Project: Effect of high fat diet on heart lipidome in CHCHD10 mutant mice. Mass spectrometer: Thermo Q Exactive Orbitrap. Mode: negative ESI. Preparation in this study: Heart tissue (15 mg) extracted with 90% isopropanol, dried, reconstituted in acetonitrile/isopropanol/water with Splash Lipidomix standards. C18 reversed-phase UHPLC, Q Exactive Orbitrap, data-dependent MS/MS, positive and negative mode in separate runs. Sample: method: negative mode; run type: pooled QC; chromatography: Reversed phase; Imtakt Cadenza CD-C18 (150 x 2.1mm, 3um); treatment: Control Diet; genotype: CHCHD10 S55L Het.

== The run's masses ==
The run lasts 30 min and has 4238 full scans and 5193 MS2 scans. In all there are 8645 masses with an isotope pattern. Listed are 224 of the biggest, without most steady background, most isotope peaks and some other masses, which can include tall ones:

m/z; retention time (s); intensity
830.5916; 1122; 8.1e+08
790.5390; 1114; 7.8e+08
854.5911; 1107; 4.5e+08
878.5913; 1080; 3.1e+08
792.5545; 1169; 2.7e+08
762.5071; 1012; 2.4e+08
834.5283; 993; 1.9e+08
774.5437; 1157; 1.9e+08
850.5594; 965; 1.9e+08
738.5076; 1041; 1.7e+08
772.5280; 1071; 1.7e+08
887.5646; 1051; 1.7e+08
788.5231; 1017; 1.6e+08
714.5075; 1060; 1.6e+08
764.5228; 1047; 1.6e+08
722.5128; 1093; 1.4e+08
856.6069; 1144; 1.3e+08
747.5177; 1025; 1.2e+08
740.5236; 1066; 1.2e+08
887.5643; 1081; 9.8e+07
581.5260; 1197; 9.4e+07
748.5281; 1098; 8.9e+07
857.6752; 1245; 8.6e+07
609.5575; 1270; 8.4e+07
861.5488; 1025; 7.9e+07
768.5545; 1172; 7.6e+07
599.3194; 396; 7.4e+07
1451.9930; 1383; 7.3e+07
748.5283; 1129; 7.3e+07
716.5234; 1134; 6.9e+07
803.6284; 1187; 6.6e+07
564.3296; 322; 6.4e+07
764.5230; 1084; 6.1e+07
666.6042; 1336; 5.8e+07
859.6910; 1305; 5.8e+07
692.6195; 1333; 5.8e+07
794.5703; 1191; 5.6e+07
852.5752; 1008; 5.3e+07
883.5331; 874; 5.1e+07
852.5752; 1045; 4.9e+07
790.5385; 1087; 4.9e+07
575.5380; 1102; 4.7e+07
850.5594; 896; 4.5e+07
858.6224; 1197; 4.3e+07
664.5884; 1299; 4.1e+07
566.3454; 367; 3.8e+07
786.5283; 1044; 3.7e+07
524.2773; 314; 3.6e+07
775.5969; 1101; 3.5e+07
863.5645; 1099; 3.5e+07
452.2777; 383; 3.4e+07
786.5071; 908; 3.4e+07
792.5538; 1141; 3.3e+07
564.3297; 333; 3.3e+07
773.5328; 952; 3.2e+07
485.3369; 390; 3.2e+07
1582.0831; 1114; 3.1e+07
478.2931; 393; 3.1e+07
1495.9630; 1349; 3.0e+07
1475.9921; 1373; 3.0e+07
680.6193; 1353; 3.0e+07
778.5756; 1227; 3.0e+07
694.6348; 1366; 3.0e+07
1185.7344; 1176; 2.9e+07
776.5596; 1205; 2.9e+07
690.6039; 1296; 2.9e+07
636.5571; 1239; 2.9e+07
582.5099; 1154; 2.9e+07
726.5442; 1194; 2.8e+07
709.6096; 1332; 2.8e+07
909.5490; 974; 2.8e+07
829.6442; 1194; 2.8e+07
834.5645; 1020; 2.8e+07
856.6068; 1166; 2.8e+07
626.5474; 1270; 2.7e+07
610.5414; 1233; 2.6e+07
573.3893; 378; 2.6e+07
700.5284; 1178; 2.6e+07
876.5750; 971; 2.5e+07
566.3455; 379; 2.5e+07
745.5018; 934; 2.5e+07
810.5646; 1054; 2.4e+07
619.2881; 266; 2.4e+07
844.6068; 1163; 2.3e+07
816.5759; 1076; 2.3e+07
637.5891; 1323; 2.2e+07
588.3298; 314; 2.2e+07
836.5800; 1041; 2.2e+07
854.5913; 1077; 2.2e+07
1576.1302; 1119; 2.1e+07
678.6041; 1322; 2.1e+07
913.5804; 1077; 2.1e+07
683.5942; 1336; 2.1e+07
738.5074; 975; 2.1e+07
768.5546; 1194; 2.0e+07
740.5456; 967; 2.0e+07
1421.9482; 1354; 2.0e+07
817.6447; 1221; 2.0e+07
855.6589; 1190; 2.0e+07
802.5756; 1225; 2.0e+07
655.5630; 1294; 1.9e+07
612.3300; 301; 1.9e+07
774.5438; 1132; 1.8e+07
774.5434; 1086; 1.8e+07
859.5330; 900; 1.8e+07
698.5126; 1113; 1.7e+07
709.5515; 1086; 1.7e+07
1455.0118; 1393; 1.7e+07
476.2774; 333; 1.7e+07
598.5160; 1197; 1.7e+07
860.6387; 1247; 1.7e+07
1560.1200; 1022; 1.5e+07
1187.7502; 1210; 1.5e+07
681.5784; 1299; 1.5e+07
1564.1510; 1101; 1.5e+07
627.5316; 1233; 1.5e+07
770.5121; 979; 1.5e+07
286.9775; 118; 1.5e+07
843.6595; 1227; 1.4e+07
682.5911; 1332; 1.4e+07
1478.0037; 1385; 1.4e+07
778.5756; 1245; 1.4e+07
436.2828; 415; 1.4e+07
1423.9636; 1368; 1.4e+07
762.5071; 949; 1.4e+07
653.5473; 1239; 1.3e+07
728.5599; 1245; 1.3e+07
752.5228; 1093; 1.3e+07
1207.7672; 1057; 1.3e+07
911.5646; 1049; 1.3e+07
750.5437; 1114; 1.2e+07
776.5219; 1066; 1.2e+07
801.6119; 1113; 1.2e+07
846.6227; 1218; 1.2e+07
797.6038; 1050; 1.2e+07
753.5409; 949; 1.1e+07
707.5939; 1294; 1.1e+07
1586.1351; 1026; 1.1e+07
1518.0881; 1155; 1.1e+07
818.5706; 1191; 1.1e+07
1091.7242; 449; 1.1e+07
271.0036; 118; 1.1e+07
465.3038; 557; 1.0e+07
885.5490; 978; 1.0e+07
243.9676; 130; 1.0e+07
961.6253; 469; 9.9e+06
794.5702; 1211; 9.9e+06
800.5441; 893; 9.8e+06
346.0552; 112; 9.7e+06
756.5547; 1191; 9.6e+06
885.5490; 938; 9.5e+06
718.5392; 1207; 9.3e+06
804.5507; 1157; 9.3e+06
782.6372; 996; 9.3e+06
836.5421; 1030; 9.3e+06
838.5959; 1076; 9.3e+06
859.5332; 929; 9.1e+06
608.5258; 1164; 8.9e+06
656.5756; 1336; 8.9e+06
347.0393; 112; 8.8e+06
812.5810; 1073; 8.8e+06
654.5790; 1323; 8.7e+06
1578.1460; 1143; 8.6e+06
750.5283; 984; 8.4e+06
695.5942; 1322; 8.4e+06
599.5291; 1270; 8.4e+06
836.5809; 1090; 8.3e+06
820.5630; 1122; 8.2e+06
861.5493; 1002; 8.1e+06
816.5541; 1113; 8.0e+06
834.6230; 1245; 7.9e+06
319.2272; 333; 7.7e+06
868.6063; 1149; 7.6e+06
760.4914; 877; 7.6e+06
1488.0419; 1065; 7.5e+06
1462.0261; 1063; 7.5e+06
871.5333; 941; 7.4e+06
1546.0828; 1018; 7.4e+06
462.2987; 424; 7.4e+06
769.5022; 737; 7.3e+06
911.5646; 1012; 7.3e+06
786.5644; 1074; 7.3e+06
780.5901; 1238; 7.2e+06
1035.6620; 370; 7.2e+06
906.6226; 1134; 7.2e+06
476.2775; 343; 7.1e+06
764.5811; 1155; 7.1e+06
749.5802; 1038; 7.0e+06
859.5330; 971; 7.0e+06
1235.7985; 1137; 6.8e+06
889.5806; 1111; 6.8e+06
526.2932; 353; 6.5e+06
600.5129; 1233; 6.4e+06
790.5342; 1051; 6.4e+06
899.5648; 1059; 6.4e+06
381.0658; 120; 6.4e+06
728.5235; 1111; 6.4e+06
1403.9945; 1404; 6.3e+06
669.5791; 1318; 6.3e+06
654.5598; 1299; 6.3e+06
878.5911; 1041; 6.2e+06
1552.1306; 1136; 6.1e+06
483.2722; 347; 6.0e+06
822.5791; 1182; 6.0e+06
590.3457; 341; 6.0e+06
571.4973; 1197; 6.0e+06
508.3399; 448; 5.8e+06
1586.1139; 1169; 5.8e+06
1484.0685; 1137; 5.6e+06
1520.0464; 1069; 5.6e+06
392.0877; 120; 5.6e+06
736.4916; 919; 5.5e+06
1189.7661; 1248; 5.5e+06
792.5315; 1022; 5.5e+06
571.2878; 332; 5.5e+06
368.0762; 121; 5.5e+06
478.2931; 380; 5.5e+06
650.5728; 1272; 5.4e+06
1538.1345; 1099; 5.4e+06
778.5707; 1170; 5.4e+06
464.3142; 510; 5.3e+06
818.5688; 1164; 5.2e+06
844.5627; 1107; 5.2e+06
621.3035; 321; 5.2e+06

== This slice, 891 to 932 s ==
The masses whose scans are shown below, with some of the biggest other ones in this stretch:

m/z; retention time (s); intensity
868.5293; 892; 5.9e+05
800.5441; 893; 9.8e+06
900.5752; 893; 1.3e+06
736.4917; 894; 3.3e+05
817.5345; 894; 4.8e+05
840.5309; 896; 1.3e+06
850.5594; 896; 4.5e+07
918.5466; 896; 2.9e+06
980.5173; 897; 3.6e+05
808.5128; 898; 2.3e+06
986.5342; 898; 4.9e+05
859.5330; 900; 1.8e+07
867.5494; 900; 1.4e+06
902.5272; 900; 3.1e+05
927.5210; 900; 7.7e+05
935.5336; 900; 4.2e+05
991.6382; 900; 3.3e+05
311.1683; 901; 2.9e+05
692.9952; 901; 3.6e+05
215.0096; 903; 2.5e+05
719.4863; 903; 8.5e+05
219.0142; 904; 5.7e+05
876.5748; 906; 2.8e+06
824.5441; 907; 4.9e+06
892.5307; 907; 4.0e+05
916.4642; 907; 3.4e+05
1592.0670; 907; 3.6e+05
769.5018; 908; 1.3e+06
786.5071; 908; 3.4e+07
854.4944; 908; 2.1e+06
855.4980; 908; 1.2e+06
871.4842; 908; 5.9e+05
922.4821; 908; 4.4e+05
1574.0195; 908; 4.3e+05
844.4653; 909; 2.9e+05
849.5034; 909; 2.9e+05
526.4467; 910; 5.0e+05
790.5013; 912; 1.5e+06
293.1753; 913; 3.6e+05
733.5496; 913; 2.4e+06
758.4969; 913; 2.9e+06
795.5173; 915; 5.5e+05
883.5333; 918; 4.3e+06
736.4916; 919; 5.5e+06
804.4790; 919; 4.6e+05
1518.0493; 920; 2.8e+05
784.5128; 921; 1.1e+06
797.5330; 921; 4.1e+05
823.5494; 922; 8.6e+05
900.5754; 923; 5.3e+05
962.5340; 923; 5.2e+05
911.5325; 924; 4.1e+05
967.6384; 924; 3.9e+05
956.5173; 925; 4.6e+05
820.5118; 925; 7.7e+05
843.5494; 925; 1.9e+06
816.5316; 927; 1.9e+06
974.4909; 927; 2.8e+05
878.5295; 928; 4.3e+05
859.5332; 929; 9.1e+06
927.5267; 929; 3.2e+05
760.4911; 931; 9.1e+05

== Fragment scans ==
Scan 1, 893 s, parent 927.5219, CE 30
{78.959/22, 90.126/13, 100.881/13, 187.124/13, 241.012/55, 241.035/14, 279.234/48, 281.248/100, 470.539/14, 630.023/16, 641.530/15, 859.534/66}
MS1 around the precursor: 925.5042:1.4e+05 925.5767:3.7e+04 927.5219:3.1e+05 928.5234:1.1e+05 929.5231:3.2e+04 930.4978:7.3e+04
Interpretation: Likely the lipid PI 36:3 (C45H81O13P, [M-H+HCOONa]-). Another ion of the same compound would help confirm this.
Assigned peaks:
  78.959 O3P-
  241.035 C10H9O7-
  281.248 C18H33O2-
  641.530 C45H69O2-
  859.534 C45H80O13P- (loss of CHNaO2)

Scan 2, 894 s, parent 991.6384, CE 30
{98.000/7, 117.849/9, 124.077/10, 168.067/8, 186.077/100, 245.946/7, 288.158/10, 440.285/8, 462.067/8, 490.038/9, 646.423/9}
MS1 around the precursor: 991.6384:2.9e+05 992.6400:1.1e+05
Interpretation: Unassigned.

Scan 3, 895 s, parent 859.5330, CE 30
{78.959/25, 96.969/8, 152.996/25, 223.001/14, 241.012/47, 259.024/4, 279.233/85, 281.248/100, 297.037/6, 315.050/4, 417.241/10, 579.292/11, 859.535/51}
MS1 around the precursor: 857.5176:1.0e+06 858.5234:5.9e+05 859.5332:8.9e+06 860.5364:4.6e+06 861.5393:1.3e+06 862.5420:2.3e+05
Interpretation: Elutes with scan 1, and the two masses fit one molecule, C45H81O13P, as [M-H+HCOONa]- there and [M-H]- here. phosphatidylinositol; PI 18:1_18:2; C45H81O13P; [M-H]-. Double-bond positions are not determined.
Assigned peaks:
  78.959 O3P-
  96.969 H2O4P-
  152.996 C3H6O5P-
  223.001 C6H8O7P-
  241.012 C6H10O8P-
  279.233 C18H31O2-
  281.248 C18H33O2-
  297.037 C9H14O9P-
  315.050 C16H11O7-
  417.241 C21H38O6P-
  579.292 C27H48O11P-
  859.535 C45H80O13P- precursor

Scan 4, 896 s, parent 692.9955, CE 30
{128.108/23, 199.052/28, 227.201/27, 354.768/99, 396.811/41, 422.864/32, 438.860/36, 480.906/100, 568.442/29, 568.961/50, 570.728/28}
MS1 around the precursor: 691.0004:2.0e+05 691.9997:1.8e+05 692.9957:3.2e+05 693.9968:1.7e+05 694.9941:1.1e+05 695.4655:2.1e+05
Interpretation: Likely inorganic or metal-containing ion.

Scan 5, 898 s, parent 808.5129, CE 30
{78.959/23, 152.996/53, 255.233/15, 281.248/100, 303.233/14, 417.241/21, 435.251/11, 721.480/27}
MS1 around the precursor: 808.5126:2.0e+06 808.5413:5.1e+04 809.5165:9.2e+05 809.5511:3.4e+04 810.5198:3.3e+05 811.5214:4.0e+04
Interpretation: Lipid: PS 18:1_20:4 (C44H76NO10P, [M-H]-).
Assigned peaks:
  78.959 O3P-
  152.996 C3H6O5P-
  255.233 C16H31O2-
  281.248 C18H33O2-
  303.233 C20H31O2-
  417.241 C21H38O6P-
  435.251 C21H40O7P-
  721.480 C41H70O8P- (loss of C3H5NO2)

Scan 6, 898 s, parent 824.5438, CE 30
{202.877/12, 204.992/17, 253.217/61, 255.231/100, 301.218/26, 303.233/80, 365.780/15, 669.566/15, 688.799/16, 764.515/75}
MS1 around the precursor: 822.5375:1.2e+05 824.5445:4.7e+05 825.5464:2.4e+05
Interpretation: Composition C45H79NO10P-; not identified further. A better scan would help confirm this.

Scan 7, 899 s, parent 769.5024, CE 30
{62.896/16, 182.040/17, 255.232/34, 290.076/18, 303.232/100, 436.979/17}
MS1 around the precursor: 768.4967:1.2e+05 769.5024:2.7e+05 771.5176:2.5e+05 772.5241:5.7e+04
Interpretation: Likely formula C42H75O10P ([M-H]-, ion C42H74O10P-). Likely class: Glycerophospholipids.
Assigned peaks:
  255.232 C16H31O2-
  303.232 C20H31O2-

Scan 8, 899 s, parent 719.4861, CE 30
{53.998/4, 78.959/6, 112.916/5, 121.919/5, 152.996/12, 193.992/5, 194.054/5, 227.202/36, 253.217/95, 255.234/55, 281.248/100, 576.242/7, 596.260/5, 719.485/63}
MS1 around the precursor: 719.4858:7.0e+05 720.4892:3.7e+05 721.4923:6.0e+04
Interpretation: [M-H]- of PG 32:1, C38H73O10P (rule-based lipid annotation). Sum composition; the individual chains are not resolved.
Assigned peaks:
  78.959 O3P-
  152.996 C3H6O5P-
  227.202 C14H27O2-
  253.217 C16H29O2-
  255.234 C16H31O2-
  281.248 C18H33O2-
  719.485 C38H72O10P- precursor

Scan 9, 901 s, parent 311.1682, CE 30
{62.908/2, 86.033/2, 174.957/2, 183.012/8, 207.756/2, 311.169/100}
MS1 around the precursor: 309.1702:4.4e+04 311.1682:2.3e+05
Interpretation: Best ion formula, uncertain: C17H27O3S-.

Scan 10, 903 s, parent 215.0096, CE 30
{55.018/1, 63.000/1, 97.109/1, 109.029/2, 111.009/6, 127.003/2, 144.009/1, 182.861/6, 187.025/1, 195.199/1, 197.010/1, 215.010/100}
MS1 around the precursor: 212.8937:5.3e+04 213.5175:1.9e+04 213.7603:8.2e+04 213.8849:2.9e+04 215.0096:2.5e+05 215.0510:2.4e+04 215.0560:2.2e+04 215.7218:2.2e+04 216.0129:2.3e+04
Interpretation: Best ion formula, uncertain: C10H3N2O4-.

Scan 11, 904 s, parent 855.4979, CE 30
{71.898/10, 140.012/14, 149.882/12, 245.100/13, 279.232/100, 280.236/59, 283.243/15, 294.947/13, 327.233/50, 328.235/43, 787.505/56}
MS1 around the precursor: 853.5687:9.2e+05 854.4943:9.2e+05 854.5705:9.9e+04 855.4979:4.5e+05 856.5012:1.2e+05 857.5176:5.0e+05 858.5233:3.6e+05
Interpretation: Best ion formula, uncertain: C43H77NaO13P-. Another ion of the same compound would help confirm this.

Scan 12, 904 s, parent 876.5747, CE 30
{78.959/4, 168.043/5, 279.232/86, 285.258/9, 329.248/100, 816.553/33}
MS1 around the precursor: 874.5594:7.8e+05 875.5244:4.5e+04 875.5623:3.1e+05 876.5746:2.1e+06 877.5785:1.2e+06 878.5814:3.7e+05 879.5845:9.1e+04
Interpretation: Lipid: PC 18:2_22:5 (C48H82NO8P, [M+HCOO]-).
Assigned peaks:
  78.959 O3P-
  168.043 C4H11NO4P-
  279.232 C18H31O2-
  285.258 C21H33-
  329.248 C22H33O2-
  816.553 C47H79NO8P- (loss of C2H4O2)

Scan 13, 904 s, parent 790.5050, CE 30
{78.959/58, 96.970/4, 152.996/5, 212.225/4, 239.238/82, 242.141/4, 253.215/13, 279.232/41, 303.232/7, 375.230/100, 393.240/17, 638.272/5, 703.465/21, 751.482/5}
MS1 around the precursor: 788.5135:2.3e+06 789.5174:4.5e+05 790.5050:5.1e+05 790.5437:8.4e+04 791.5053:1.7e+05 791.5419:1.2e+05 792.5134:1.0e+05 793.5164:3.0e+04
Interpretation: A weak lead: PS O-38:7, C44H74NO9P, [M-H]-.
Assigned peaks:
  78.959 O3P-
  96.970 H2O4P-
  152.996 C3H6O5P-
  239.238 C16H31O-
  242.141 C12H20NO4-
  303.232 C20H31O2-
  375.230 C19H36O5P-
  393.240 C19H38O6P-

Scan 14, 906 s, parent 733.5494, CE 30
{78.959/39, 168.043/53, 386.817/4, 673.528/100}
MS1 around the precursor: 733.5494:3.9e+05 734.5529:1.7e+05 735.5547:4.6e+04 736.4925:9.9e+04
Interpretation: sphingomyelin; SM 33:1;O2; C38H77N2O6P; [M+HCOO]-.
Assigned peaks:
  78.959 O3P-
  168.043 C4H11NO4P-
  673.528 C37H74N2O6P- (loss of C2H4O2)

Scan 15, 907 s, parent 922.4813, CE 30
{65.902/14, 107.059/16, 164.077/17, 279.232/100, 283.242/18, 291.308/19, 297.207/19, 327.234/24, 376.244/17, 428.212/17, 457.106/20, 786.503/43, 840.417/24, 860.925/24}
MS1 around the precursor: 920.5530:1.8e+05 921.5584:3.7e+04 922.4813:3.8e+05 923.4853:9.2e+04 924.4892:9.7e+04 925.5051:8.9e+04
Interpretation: Best ion formula, uncertain: C47H72NO17-.
Assigned peaks:
  279.232 C18H31O2-
  283.242 C21H31-
  297.207 C17H29O4-
  428.212 C17H34NO11-
  457.106 C15H23NO15-•
  840.417 C45H62NO14-

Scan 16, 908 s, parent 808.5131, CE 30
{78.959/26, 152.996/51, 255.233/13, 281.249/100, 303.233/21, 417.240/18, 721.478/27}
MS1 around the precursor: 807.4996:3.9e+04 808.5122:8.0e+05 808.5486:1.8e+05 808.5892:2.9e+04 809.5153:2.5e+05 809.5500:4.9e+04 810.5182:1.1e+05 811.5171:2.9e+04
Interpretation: [M-H]- of PS 18:1_20:4, C44H76NO10P (rule-based lipid annotation).
Assigned peaks:
  78.959 O3P-
  152.996 C3H6O5P-
  255.233 C16H31O2-
  281.249 C18H33O2-
  303.233 C20H31O2-
  417.240 C21H38O6P-
  721.478 C41H70O8P- (loss of C3H5NO2)

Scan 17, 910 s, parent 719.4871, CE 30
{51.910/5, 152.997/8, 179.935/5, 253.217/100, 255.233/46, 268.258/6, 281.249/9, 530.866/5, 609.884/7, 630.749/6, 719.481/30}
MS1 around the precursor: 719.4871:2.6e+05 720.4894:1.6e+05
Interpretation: Fragments are those of a phosphatidylglycerol (or its isomer BMP). Mass fits PG 16:0_16:1, C38H73O10P, as [M-H]-. Double-bond positions are not determined.
Assigned peaks:
  152.997 C3H6O5P-
  253.217 C16H29O2-
  255.233 C16H31O2-
  281.249 C18H33O2-
  719.481 C38H72O10P- precursor

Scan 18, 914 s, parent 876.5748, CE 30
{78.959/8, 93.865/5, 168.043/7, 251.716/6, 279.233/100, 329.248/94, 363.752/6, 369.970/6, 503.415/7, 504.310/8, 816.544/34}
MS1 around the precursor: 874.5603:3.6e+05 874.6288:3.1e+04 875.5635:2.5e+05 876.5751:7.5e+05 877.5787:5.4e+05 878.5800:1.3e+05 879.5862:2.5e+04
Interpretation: Likely formula C48H82NO8P ([M+HCOO]-, ion C49H83NO10P-). Likely class: Glycerophospholipids.
Assigned peaks:
  78.959 O3P-
  168.043 C4H11NO4P-
  279.233 C18H31O2-
  329.248 C22H33O2-
  504.310 C25H47NO7P-

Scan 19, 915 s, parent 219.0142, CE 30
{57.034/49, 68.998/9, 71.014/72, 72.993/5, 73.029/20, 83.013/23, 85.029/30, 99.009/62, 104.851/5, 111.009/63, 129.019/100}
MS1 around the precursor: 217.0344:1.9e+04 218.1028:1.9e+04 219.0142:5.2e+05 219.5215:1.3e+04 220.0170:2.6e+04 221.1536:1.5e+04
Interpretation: Composition C7H7O8-; not identified further.
Assigned peaks:
  57.034 C3H5O-
  68.998 C3HO2-
  71.014 C3H3O2-
  72.993 C2HO3-
  73.029 C3H5O2-
  83.013 C4H3O2-
  85.029 C4H5O2-
  99.009 C4H3O3-
  111.009 C5H3O3-
  129.019 C5H5O4- (loss of C2H2O4)

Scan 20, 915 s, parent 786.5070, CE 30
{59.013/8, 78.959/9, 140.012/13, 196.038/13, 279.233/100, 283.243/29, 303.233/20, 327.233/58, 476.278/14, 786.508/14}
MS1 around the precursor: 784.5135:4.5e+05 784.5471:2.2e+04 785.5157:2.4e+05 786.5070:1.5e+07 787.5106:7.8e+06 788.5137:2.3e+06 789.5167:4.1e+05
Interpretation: Lipid: PE 40:8 (C45H74NO8P, [M-H]-). Sum composition; the individual chains are not resolved.
Assigned peaks:
  59.013 C2H3O2-
  78.959 O3P-
  140.012 C2H7NO4P-
  196.038 C5H11NO5P-
  279.233 C18H31O2-
  283.243 C21H31-
  303.233 C20H31O2-
  327.233 C22H31O2-
  476.278 C23H43NO7P-
  786.508 C45H73NO8P- precursor

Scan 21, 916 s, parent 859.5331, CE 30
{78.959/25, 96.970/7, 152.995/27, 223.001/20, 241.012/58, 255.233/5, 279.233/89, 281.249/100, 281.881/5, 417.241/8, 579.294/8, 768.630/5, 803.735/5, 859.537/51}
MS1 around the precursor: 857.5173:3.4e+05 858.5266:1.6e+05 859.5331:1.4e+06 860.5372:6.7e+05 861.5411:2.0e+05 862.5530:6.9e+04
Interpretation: This mass peaks at the same time as that of scan 1, and the two masses fit one molecule, C45H81O13P, as [M-H+HCOONa]- there and [M-H]- here. Level 3: PI 18:1_18:2 | C45H81O13P | [M-H]-. Double-bond positions are not determined.
Assigned peaks:
  78.959 O3P-
  96.970 H2O4P-
  152.995 C3H6O5P-
  223.001 C6H8O7P-
  241.012 C6H10O8P-
  255.233 C16H31O2-
  279.233 C18H31O2-
  281.249 C18H33O2-
  417.241 C21H38O6P-
  579.294 C27H48O11P-
  859.537 C45H80O13P- precursor

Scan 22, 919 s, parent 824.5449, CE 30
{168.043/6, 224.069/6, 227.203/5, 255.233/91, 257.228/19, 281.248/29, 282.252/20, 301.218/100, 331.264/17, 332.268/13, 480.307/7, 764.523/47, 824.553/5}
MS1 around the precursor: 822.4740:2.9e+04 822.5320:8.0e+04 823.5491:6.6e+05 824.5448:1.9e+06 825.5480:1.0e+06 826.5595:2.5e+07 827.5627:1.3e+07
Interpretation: Level 3: PC 16:0_20:5 | C44H78NO8P | [M+HCOO]-.
Assigned peaks:
  168.043 C4H11NO4P-
  224.069 C7H15NO5P-
  255.233 C16H31O2-
  257.228 C19H29-
  281.248 C18H33O2-
  301.218 C20H29O2-
  331.264 C22H35O2-
  764.523 C43H75NO8P- (loss of C2H4O2)
  824.553 C45H79NO10P- precursor

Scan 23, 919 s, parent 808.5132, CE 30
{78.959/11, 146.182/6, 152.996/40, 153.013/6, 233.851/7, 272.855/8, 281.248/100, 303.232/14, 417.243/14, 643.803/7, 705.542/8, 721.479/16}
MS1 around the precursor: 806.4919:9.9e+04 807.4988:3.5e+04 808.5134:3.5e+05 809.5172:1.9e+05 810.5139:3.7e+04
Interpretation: The fragments point to phosphatidylserine: PS 18:1_20:4, C44H76NO10P, [M-H]-.
Assigned peaks:
  78.959 O3P-
  152.996 C3H6O5P-
  281.248 C18H33O2-
  303.232 C20H31O2-
  417.243 C28H33O3-
  721.479 C41H70O8P- (loss of C3H5NO2)

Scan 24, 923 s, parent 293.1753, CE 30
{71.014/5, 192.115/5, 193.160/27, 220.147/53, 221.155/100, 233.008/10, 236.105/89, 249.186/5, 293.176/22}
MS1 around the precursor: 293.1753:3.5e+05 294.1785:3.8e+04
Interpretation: Likely CC(C)(C)C1=CC(O)(CCC(=O)O)C=C(C(C)(C)C)C1=O or a close isomer (C17H26O4, [M-H]-). Likely class: Prenol lipids.
Assigned peaks:
  71.014 C3H3O2-
  193.160 C13H21O-
  220.147 C14H20O2-•
  221.155 C14H21O2- (loss of C3H4O2)
  236.105 C13H16O4-•
  249.186 C16H25O2- (loss of CO2)
  293.176 C17H25O4- precursor
Candidates for C17H26O4 [M-H]-, with the chance of each:
  0.44 CC(C)(C)C1=CC(O)(CCC(=O)O)C=C(C(C)(C)C)C1=O
  0.56 other

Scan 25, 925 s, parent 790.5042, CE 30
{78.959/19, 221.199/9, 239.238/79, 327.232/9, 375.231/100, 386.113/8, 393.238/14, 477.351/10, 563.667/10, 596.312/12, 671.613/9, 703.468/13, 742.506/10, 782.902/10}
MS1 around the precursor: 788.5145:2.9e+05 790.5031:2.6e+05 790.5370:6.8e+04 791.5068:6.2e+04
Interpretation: Composition C44H73NO9P-; not identified further. Likely class: Glycerophospholipids.
Assigned peaks:
  78.959 O3P-
  239.238 C16H31O-
  375.231 C19H36O5P-
  477.351 C29H50O3P-
  596.312 C31H49O9P-•

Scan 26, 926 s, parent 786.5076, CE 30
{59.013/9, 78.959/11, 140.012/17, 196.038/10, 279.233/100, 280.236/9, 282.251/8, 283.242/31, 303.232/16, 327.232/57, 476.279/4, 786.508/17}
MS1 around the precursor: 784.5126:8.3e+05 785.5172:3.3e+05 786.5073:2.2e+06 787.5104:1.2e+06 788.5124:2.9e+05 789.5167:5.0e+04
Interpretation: Lipid: PE 18:2_22:6 (C45H74NO8P, [M-H]-).
Assigned peaks:
  59.013 C2H3O2-
  78.959 O3P-
  140.012 C2H7NO4P-
  196.038 C5H11NO5P-
  279.233 C18H31O2-
  303.232 C20H31O2-
  327.232 C22H31O2-
  786.508 C45H73NO8P- precursor

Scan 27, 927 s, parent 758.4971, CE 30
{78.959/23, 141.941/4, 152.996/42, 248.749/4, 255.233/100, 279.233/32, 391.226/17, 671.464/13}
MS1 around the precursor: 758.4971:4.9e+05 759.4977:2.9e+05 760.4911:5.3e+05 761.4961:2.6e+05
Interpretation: [M-H]- of PS 16:0_18:2, C40H74NO10P (rule-based lipid annotation).
Assigned peaks:
  78.959 O3P-
  152.996 C3H6O5P-
  255.233 C16H31O2-
  279.233 C18H31O2-
  391.226 C19H36O6P-
  671.464 C37H68O8P- (loss of C3H5NO2)

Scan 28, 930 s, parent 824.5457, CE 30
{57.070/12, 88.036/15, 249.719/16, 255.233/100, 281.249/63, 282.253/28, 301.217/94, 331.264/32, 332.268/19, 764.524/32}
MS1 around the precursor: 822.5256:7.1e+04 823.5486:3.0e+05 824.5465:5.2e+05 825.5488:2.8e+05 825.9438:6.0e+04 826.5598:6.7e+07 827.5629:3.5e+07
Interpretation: The fragments point to phosphatidylcholine: PC 16:0_20:5, C44H78NO8P, [M+HCOO]-. Chain lengths come from the fragments; sn-positions and double-bond positions are open.
Assigned peaks:
  255.233 C16H31O2-
  281.249 C18H33O2-
  301.217 C20H29O2-
  331.264 C22H35O2-
  764.524 C43H75NO8P- (loss of C2H4O2)

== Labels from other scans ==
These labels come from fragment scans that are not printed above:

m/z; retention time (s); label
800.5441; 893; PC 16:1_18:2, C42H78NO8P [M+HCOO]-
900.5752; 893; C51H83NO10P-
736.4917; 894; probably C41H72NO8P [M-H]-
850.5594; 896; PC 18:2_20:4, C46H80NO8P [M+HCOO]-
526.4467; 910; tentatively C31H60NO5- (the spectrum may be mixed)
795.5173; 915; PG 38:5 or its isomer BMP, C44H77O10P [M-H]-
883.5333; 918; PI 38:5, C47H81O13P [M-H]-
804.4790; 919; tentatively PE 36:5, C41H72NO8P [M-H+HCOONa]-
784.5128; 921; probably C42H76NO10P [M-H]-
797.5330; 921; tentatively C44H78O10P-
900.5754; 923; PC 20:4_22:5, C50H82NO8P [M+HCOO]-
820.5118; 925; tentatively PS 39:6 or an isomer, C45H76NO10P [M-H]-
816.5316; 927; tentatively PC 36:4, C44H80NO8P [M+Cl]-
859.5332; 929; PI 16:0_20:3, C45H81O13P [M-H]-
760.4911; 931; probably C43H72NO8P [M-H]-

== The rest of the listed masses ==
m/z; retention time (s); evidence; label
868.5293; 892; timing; probably [M+HCOO+HCOONa]- of the molecule that gives 800.5441 (PC 16:1_18:2)
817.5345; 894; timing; probably [M+NO3]- of the molecule that gives 800.5441 (PC 16:1_18:2)
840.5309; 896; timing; probably [M+Cl]- of the molecule that gives 850.5594 (PC 18:2_20:4)
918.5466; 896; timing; probably [M+HCOO+HCOONa]- of the molecule that gives 850.5594 (PC 18:2_20:4)
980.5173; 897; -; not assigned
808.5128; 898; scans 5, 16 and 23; PS 18:1_20:4, C44H76NO10P [M-H]-
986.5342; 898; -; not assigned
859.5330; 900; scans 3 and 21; PI 18:1_18:2, C45H81O13P [M-H]-
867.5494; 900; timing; probably [M+NO3]- of the molecule that gives 850.5594 (PC 18:2_20:4)
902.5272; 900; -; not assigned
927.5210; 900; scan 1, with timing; probably [M-H+HCOONa]- of the molecule that gives 859.5330 (PI 18:1_18:2)
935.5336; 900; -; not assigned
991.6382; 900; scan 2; not assigned
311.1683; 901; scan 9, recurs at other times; tentatively C17H27O3S- (perhaps background, or a peak's tail)
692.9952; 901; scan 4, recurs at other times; probably an inorganic or metal-containing ion (perhaps background, or a peak's tail)
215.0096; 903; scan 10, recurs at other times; tentatively C10H3N2O4- (perhaps background, or a peak's tail)
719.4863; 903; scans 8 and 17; PG 32:1 or its isomer BMP, C38H73O10P [M-H]-
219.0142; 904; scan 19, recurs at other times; C7H7O8- (perhaps background, or a peak's tail)
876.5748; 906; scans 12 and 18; PC 18:2_22:5, C48H82NO8P [M+HCOO]-
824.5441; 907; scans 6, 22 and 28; PC 16:0_20:5, C44H78NO8P [M+HCOO]-
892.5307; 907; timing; probably [M+HCOO+HCOONa]- of the molecule that gives 824.5441 (PC 16:0_20:5)
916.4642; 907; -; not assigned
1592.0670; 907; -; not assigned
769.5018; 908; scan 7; probably C42H75O10P [M-H]-
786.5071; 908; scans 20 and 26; PE 40:8, C45H74NO8P [M-H]-
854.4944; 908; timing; probably [M-H+HCOONa]- of the molecule that gives 786.5071 (PE 40:8)
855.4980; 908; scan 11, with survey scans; probably an isotope peak of 854.4944, and not the ion that its scan alone suggests
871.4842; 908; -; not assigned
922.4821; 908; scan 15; tentatively C47H72NO17-
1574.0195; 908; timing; probably [2M-H]- of the molecule that gives 786.5071 (PE 40:8)
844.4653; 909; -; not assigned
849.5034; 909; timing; probably [M+NO3]- of the molecule that gives 786.5071 (PE 40:8)
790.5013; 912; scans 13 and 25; tentatively PS O-38:7, C44H74NO9P [M-H]-
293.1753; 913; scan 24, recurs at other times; likely CC(C)(C)C1=CC(O)(CCC(=O)O)C=C(C(C)(C)C)C1=O or an isomer, C17H26O4 [M-H]-, usually a lab contaminant (perhaps background, or a peak's tail)
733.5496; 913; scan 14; SM 33:1;O2, C38H77N2O6P [M+HCOO]-
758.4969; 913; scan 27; PS 16:0_18:2, C40H74NO10P [M-H]-
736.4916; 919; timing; probably [M-H]- of the molecule that gives 804.4790 (tentatively PE 36:5)
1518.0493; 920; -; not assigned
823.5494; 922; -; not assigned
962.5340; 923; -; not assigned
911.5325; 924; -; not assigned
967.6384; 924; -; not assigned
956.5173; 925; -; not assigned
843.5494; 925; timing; probably [M+NO3]- of the molecule that gives 816.5316 (tentatively PC 36:4)
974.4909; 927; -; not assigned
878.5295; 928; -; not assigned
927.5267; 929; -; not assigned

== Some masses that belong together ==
- At 893 s, 3 masses probably come from one molecule, PC 16:1_18:2 (C42H78NO8P): 800.5441 [M+HCOO]-, 817.5345 [M+NO3]- and 868.5293 [M+HCOO+HCOONa]-.
- At 896 s, 4 masses probably come from one molecule, PC 18:2_20:4 (C46H80NO8P): 850.5594 [M+HCOO]-, 840.5309 [M+Cl]-, 867.5494 [M+NO3]- and 918.5466 [M+HCOO+HCOONa]-.
- At 900 s, 2 masses probably come from one molecule, PI 18:1_18:2 (C45H81O13P): 859.5330 [M-H]- and 927.5210 [M-H+HCOONa]-.
- At 907 s, 2 masses probably come from one molecule, PC 16:0_20:5 (C44H78NO8P): 824.5441 [M+HCOO]- and 892.5307 [M+HCOO+HCOONa]-.
- At 908 s, 4 masses probably come from one molecule, PE 40:8 (C45H74NO8P): 786.5071 [M-H]-, 849.5034 [M+NO3]-, 854.4944 [M-H+HCOONa]- and 1574.0195 [2M-H]-.
- At 919 s, 2 masses probably come from one molecule, tentatively PE 36:5 (C41H72NO8P): 804.4790 [M-H+HCOONa]- and 736.4916 [M-H]-.
- At 927 s, 2 masses probably come from one molecule, tentatively PC 36:4 (C44H80NO8P): 816.5316 [M+Cl]- and 843.5494 [M+NO3]-.